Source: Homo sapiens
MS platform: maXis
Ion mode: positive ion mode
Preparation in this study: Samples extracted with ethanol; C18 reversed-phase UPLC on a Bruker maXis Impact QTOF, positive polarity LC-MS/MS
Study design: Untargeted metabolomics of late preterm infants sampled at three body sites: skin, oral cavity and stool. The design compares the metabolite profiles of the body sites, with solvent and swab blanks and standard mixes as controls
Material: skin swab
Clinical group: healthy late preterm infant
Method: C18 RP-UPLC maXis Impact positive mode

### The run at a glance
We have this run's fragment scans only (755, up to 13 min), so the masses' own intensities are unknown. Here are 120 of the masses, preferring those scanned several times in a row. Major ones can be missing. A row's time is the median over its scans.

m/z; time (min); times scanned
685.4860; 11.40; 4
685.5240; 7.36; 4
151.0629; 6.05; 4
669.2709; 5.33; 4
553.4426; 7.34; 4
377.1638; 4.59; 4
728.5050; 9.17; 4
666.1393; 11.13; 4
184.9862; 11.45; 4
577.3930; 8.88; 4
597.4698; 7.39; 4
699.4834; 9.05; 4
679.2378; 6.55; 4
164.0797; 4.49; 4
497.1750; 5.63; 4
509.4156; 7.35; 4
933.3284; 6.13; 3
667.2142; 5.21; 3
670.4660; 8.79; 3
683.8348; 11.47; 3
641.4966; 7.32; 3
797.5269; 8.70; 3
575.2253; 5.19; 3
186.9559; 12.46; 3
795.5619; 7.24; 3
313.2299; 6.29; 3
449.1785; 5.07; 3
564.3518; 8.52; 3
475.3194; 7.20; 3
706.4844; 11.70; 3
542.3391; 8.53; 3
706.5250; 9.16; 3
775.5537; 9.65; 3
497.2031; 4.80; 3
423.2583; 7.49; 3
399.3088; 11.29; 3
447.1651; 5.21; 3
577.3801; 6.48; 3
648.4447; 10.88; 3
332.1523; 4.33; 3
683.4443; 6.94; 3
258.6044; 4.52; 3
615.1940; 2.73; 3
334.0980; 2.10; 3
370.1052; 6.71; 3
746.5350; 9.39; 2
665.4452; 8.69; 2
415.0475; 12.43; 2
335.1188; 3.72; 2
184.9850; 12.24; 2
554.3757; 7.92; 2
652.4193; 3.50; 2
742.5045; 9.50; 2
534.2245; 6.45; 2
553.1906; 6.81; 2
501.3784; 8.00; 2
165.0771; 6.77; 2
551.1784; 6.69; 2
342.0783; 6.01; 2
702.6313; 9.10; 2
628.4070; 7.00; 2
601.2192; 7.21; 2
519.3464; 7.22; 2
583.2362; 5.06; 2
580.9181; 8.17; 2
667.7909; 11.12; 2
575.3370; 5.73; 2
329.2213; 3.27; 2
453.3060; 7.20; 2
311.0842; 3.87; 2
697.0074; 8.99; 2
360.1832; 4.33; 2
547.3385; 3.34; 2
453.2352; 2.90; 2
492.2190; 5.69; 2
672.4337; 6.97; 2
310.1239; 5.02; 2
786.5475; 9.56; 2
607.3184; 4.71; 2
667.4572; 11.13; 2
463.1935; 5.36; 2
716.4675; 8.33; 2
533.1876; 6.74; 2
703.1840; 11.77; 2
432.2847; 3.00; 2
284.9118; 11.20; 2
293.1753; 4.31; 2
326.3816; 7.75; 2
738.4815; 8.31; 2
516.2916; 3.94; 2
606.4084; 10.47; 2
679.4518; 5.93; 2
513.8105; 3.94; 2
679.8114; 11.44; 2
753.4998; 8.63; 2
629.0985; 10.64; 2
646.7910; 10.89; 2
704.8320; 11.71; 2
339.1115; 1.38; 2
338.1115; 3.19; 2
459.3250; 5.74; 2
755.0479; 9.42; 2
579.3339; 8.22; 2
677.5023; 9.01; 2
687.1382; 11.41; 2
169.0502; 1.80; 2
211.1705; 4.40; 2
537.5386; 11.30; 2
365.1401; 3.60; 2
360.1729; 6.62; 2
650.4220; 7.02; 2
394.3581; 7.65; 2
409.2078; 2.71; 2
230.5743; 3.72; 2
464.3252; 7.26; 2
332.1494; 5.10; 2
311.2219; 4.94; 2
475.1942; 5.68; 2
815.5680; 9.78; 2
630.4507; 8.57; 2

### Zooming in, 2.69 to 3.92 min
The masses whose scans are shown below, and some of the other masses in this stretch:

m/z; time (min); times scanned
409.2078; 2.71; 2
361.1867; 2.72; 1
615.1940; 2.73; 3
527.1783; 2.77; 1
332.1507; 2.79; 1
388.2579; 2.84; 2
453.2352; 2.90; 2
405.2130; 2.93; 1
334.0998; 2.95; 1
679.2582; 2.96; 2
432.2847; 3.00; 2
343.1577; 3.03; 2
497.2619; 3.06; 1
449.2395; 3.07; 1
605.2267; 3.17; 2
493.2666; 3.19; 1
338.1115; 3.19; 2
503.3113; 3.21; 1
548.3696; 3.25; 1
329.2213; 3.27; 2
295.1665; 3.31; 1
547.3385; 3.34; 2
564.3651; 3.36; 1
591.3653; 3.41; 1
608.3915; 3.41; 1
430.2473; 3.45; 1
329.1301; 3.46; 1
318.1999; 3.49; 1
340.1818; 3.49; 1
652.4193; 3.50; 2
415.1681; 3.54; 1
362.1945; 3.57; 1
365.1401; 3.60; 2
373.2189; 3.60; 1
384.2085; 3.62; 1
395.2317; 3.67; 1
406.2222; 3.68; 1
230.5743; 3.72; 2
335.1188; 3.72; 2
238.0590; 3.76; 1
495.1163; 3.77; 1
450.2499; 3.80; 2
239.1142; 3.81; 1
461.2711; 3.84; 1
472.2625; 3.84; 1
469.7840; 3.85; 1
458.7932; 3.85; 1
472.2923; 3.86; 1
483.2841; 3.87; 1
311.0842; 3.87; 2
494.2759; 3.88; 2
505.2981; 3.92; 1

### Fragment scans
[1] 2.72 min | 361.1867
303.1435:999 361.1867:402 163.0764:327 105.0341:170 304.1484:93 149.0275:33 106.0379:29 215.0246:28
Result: Tentative composition C20H26NO5+. What was isolated is the M+1 isotope of that ion.

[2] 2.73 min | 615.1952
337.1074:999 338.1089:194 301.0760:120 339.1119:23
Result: Formula candidates: C27H35O16+, score 0.32.

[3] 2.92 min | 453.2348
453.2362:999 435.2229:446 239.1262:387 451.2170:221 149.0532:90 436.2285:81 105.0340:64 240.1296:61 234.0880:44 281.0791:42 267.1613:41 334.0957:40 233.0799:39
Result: Likely formula C19H34N4O7 ([M+Na]+, ion C19H34N4NaO7+). This ion alone may not settle the call.
Peaks:
- 105.0340: C7H5O+
- 435.2229: C19H32N4NaO6+
- 453.2362: precursor

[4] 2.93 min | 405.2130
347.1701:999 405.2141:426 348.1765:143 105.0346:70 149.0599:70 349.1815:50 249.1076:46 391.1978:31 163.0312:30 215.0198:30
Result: Tentative composition C17H34NaO9+. This ion alone may not settle the call.

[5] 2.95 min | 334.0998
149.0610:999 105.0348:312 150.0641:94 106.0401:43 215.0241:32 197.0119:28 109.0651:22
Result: Not annotated.

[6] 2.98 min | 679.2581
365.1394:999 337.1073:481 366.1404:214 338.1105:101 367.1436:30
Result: Formula candidates: C33H43O15+, score 0.28; C28H43N2O17+, score 0.09; C31H44NaO15+, score 0.08.

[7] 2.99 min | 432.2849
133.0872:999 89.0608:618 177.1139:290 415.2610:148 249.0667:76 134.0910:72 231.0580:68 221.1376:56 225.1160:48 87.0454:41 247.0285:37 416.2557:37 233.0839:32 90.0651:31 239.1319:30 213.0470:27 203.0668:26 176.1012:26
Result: [M+NH4]+ of C18H38O10, probably Nonaethylene glycol, OCCOCCOCCOCCOCCOCCOCCOCCOCCO.
Structure candidates for C18H38O10 [M+NH4]+, most likely first:
- Nonaethylene glycol, OCCOCCOCCOCCOCCOCCOCCOCCOCCO, p=0.85
- not listed, p=0.15
Peaks:
- 87.0454: C4H7O2+
- 89.0608: C4H9O2+ from *CCOCCO
- 133.0872: C6H13O3+ from *CCOCCOCCO
- 177.1139: C8H17O4+ from *CCOCCOCCOCCO
- 221.1376: C10H21O5+ from *CCOCCOCCOCCOCCO

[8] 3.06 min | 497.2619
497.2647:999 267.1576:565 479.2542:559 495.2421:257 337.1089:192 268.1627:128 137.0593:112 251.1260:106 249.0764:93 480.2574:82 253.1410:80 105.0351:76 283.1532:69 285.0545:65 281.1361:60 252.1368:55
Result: Neutral losses: H2O to 479.2542. Formula candidates: C26H38N2NaO6+, score 0.09.

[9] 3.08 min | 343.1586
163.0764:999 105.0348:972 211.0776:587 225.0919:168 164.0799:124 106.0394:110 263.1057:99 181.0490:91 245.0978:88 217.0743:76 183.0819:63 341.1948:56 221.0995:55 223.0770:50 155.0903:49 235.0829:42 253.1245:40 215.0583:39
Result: [M+H]+ of C20H22O5; a weak lead is Di(propylene glycol) dibenzoate, CC(COCC(C)OC(=O)c1ccccc1)OC(=O)c1ccccc1 or something close to it. A better scan would help confirm this.
Structure candidates for C20H22O5 [M+H]+, most likely first:
- Di(propylene glycol) dibenzoate, CC(COCC(C)OC(=O)c1ccccc1)OC(=O)c1ccccc1, p=0.38
- 3-(3-benzoyloxypropoxy)propyl benzoate, O=C(OCCCOCCCOC(=O)c1ccccc1)c1ccccc1, p=0.11
- 2-(2-benzoyloxypropoxy)propyl benzoate, CC(COC(=O)c1ccccc1)OCC(C)OC(=O)c1ccccc1, p=0.10
- 3-(2-benzoyloxypropoxy)propyl benzoate, CC(COCCCOC(=O)c1ccccc1)OC(=O)c1ccccc1, p=0.03
- not listed, p=0.38
Peaks:
- 105.0348: C7H5O+
- 163.0764: C10H11O2+
- 181.0490: C9H9O4+
- 183.0819: C13H11O+
- 211.0776: C14H11O2+
- 223.0770: C15H11O2+
- 225.0919: C15H13O2+
- 245.0978: C18H13O+
- 263.1057: C18H15O2+

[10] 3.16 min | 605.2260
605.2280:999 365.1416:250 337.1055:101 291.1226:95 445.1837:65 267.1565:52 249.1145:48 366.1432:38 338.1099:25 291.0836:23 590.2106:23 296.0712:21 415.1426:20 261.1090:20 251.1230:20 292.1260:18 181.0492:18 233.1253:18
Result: [M+Na]+ of C28H38O13; probably Lyoniresinol 9'-glucoside, COc1cc(C2c3c(cc(OC)c(O)c3OC)CC(CO)C2COC2OC(CO)C(O)C(O)C2O)cc(OC)c1O or a near isomer.
Peaks:
- 249.1145: C14H17O4+
- 251.1230: C12H20NaO4+
- 261.1090: C13H18NaO4+
- 337.1055: C18H18NaO5+
- 605.2280: precursor

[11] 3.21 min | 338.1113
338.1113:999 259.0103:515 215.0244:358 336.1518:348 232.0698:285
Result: Tentative composition C18H18NaO5+. What was isolated is the M+1 isotope of that ion.

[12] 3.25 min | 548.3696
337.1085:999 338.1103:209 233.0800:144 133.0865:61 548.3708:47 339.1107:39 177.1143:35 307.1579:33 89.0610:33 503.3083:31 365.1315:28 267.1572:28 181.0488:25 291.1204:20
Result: Tentative composition C24H54NO12+. A better scan would help confirm this. Some main peaks are unassigned, so the spectrum may be mixed.

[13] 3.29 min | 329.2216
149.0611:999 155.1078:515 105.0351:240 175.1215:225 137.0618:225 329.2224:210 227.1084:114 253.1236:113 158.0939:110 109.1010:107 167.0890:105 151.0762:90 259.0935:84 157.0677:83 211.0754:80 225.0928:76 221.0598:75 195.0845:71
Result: Tentative composition C15H29N4O4+.
Structure candidates for C15H28N4O4 [M+H]+, most likely first:
- CCCCCC(=O)CCC(=O)NC(CCCNC(=N)N)C(=O)O (in silico), p=0.15
- not listed, p=0.85
Peaks:
- 105.0351: C7H5O+
- 109.1010: C8H13+
- 137.0618: C8H9O2+
- 149.0611: C9H9O2+
- 151.0762: C9H11O2+
- 155.1078: C9H15O2+
- 175.1215: C11H15N2+

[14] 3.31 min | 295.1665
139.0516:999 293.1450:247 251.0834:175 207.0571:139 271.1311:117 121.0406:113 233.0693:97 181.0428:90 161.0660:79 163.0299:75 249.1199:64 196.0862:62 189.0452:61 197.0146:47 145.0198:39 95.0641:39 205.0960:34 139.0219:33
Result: Likely formula C15H22N2O4 ([M+H]+, ion C15H23N2O4+). A better scan would help confirm this.
Peaks:
- 121.0406: C6H5N2O+
- 139.0516: C6H7N2O2+

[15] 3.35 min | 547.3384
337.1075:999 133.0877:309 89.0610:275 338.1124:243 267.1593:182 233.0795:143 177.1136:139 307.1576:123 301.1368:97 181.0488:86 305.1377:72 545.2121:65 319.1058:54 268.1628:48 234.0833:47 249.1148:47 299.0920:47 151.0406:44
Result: Ion formula C24H51O13+; adduct and structure open. Some main peaks are unassigned, so the spectrum may be mixed.

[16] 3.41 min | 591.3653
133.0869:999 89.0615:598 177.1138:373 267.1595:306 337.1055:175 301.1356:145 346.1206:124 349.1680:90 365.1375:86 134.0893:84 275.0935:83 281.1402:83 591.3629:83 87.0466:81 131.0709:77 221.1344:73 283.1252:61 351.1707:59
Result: [M+H]+ of C26H54O14, probably HO-PEG13-OH, OCCOCCOCCOCCOCCOCCOCCOCCOCCOCCOCCOCCOCCO. A better scan would help confirm this.
Structure candidates for C26H54O14 [M+H]+, most likely first:
- HO-PEG13-OH, OCCOCCOCCOCCOCCOCCOCCOCCOCCOCCOCCOCCOCCO, p=0.77
- not listed, p=0.23
Peaks:
- 89.0615: C4H9O2+ from *CCOCCO
- 131.0709: C6H11O3+
- 133.0869: C6H13O3+ from *CCOCCOCCO
- 177.1138: C8H17O4+ from *CCOCCOCCOCCO
- 221.1344: C17H17+
- 267.1595: C15H23O4+
- 275.0935: C15H15O5+
- 281.1402: C15H21O5+
- 591.3629: precursor

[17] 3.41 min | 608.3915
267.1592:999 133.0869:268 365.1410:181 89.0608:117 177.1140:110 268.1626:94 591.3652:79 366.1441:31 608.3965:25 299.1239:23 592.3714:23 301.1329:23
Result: Comes out with scan 16, and the two masses fit one molecule, C26H54O14, as [M+H]+ there and [M+NH4]+ here. [M+NH4]+ of C26H54O14, probably HO-PEG13-OH, OCCOCCOCCOCCOCCOCCOCCOCCOCCOCCOCCOCCOCCO. A better scan would help confirm this.
Structure candidates for C26H54O14 [M+NH4]+, most likely first:
- HO-PEG13-OH, OCCOCCOCCOCCOCCOCCOCCOCCOCCOCCOCCOCCOCCO, p=0.87
- not listed, p=0.13
Peaks:
- 89.0608: C4H9O2+ from *CCOCCO
- 133.0869: C6H13O3+ from *CCOCCOCCO
- 177.1140: C8H17O4+ from *CCOCCOCCOCCO
- 267.1592: C15H23O4+
- 591.3652: C26H55O14+

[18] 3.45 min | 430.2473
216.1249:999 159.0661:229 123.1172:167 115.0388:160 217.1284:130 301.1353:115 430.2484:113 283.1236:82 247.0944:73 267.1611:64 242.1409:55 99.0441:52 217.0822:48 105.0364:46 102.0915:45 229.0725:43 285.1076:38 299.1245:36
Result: [M+H]+ of C21H35NO8, probably COC(=O)CCC(=O)OCCN1C(C)(C)CC(OC(=O)CCC(=O)OC)CC1(C)C.
Structure candidates for C21H35NO8 [M+H]+, most likely first:
- COC(=O)CCC(=O)OCCN1C(C)(C)CC(OC(=O)CCC(=O)OC)CC1(C)C, p=0.75
- not listed, p=0.25
Peaks:
- 99.0441: C5H7O2+
- 102.0915: C5H12NO+
- 115.0388: C5H7O3+ from *C(=O)CCC(=O)OC
- 123.1172: C9H15+
- 159.0661: C7H11O4+ from *CCOC(=O)CCC(=O)OC
- 216.1249: C10H18NO4+
- 229.0725: C10H13O6+
- 242.1409: C12H20NO4+
- 267.1611: C15H23O4+
- 430.2484: precursor

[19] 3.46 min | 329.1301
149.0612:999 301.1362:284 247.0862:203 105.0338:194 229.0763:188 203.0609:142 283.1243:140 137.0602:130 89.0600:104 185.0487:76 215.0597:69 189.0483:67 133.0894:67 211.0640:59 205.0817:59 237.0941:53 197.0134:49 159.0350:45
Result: Neutral losses: CO to 301.1362, CH2O2 to 283.1243. Small ions: 89.0600 C4H9O2+.

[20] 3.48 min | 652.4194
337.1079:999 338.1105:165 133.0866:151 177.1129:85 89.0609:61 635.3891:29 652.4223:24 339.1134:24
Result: Tentative composition C28H62NO15+.

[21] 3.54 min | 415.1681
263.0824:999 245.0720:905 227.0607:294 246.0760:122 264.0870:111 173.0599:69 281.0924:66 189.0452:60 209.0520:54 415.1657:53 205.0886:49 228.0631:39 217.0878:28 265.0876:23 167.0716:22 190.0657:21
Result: Formula candidates: C22H27N2O4S+, score 0.37.

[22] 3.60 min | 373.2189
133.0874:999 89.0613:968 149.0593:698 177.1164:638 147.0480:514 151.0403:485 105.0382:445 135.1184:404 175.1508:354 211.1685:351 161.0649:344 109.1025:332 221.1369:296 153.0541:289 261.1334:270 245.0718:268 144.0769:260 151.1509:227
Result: [M+H]+ of C19H32O7; a weak lead is CC1=C(CCC(C)OC2OC(CO)C(O)C(O)C2O)C(C)(C)CC(=O)C1 or something close to it. A better scan would help confirm this.
Structure candidates for C19H32O7 [M+H]+, most likely first:
- CC1=C(CCC(C)OC2OC(CO)C(O)C(O)C2O)C(C)(C)CC(=O)C1, p=0.45
- not listed, p=0.55
Peaks:
- 89.0613: C4H9O2+
- 109.1025: C8H13+
- 133.0874: C6H13O3+
- 135.1184: C10H15+
- 149.0593: C9H9O2+
- 151.0403: C8H7O3+
- 153.0541: C8H9O3+
- 211.1685: C13H23O2+
- 221.1369: C10H21O5+
- 261.1334: C12H21O6+

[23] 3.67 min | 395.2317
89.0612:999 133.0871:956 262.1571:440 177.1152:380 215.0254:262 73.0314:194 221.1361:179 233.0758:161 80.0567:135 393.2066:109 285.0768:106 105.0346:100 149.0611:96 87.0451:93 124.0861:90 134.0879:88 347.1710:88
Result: Small ions: 89.0612 C4H9O2+, 87.0451 C4H7O2+.

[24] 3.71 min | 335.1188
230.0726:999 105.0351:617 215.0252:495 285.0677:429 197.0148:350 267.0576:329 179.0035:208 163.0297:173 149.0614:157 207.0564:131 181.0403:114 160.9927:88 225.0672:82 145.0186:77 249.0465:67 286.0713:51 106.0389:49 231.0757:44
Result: Neutral losses: C5H8 to 267.0576. Formula candidates: C15H19N4O3S+, score 0.17.

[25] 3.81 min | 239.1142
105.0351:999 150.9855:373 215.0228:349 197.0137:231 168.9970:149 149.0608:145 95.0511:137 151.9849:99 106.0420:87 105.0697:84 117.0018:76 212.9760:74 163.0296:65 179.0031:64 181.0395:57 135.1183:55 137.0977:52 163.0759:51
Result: Small ions: 135.1183 C10H15+, 95.0511 C6H7O+.

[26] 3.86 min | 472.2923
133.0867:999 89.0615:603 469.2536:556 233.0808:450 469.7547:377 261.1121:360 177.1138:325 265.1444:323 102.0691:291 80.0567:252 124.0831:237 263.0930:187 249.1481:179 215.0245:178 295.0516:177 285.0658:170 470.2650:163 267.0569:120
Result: Tentative composition C24H42NO8+. A better scan would help confirm this.
Peaks:
- 89.0615: C4H9O2+
- 133.0867: C6H13O3+
- 177.1138: C8H17O4+
- 233.0808: C13H13O4+
- 249.1481: C15H21O3+
- 265.1444: C15H21O4+

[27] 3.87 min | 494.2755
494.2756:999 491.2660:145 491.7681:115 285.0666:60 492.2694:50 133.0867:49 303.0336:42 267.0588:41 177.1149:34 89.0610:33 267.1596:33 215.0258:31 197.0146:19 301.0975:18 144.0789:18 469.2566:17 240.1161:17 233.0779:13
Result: Tentative composition C24H41NNaO8+. This ion alone may not settle the call.

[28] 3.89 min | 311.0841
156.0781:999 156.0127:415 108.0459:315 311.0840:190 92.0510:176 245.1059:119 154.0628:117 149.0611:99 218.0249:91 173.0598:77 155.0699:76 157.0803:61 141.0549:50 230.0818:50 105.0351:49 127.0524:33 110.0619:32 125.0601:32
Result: [M+H]+ of C12H14N4O4S; best candidate, uncertain: Sulfadimethoxine, COc1cc(NS(=O)(=O)c2ccc(N)cc2)nc(OC)n1. A better scan would help confirm this.
Structure candidates for C12H14N4O4S [M+H]+, most likely first:
- Sulfadimethoxine, COc1cc(NS(=O)(=O)c2ccc(N)cc2)nc(OC)n1, p=0.66
- sulphamoprine, COc1cc(OC)nc(NS(=O)(=O)c2ccc(N)cc2)n1, p=0.08
- Sulfadoxine, COc1ncnc(NS(=O)(=O)c2ccc(N)cc2)c1OC, p=0.04
- not listed, p=0.22
Peaks:
- 92.0510: C6H6N+
- 105.0351: C7H5O+
- 108.0459: C6H6NO+
- 141.0549: C7H9O3+
- 149.0611: C9H9O2+
- 155.0699: C8H11O3+
- 156.0127: C6H6NO2S+
- 156.0781: C6H10N3O2+
- 245.1059: C12H13N4O2+
- 311.0840: precursor

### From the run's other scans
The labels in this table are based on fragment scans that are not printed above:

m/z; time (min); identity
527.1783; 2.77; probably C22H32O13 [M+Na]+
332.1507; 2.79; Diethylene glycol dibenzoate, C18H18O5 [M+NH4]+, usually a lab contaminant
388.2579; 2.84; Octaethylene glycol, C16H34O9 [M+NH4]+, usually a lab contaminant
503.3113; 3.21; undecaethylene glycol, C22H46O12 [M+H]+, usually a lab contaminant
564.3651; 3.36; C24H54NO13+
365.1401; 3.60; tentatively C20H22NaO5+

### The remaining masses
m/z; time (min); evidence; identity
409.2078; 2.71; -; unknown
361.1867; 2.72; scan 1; perhaps an isotope peak of C20H26NO5+
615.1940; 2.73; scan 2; unknown
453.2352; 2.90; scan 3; probably C19H34N4O7 [M+Na]+
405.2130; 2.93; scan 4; tentatively C17H34NaO9+
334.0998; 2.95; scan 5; unknown
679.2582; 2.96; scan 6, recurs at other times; unknown (perhaps background, or a peak's tail)
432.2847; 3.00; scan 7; likely Nonaethylene glycol, C18H38O10 [M+NH4]+, usually a lab contaminant
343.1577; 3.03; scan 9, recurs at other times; tentatively Di(propylene glycol) dibenzoate or an isomer, C20H22O5 [M+H]+, usually a lab contaminant (perhaps background, or a peak's tail)
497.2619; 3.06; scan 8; unknown
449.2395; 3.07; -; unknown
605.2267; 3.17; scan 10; likely Lyoniresinol 9'-glucoside or an isomer, C28H38O13 [M+Na]+
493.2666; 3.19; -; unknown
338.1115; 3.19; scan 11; perhaps an isotope peak of C18H18NaO5+
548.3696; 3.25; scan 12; tentatively C24H54NO12+ (the spectrum may be mixed)
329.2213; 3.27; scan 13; tentatively C15H29N4O4+
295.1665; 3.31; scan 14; probably C15H22N2O4 [M+H]+
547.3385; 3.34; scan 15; probably C24H51O13+ (the spectrum may be mixed)
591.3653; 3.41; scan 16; likely HO-PEG13-OH, C26H54O14 [M+H]+, usually a lab contaminant
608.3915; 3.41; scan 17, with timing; probably [M+NH4]+ of the molecule that gives 591.3653 (likely HO-PEG13-OH), usually a lab contaminant
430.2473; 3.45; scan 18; likely COC(=O)CCC(=O)OCCN1C(C)(C)CC(OC(=O)CCC(=O)OC)CC1(C)C, C21H35NO8 [M+H]+, usually a lab contaminant
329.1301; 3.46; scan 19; unknown
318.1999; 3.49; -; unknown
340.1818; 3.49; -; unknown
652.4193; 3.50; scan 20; tentatively C28H62NO15+
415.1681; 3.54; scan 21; unknown
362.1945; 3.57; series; likely an ethoxylated polymer, one of a series 44.026 Da apart in neutral mass
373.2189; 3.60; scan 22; tentatively CC1=C(CCC(C)OC2OC(CO)C(O)C(O)C2O)C(C)(C)CC(=O)C1 or an isomer, C19H32O7 [M+H]+
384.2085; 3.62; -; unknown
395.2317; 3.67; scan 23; unknown
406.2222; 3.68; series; likely an ethoxylated polymer, one of a series 44.026 Da apart in neutral mass
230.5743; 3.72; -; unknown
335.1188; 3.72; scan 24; unknown
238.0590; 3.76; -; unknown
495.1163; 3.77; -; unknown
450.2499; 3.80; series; likely an ethoxylated polymer, one of a series 44.026 Da apart in neutral mass
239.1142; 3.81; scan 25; unknown
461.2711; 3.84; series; likely an ethoxylated polymer, one of a series 44.026 Da apart in neutral mass
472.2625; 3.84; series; likely an ethoxylated polymer, one of a series 44.026 Da apart in neutral mass
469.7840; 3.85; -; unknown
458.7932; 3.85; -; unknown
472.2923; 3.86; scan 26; tentatively C24H42NO8+
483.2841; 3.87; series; likely an ethoxylated polymer, one of a series 44.026 Da apart in neutral mass
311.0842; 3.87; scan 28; tentatively Sulfadimethoxine, C12H14N4O4S [M+H]+, often an added standard
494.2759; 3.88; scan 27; tentatively C24H41NNaO8+, in a PEG-type series, so probably a contaminant
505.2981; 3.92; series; likely an ethoxylated polymer, one of a series 44.026 Da apart in neutral mass

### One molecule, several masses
- At 3.41 min, 2 masses probably come from one molecule, likely HO-PEG13-OH (C26H54O14), usually a lab contaminant: 591.3653 [M+H]+ and 608.3915 [M+NH4]+.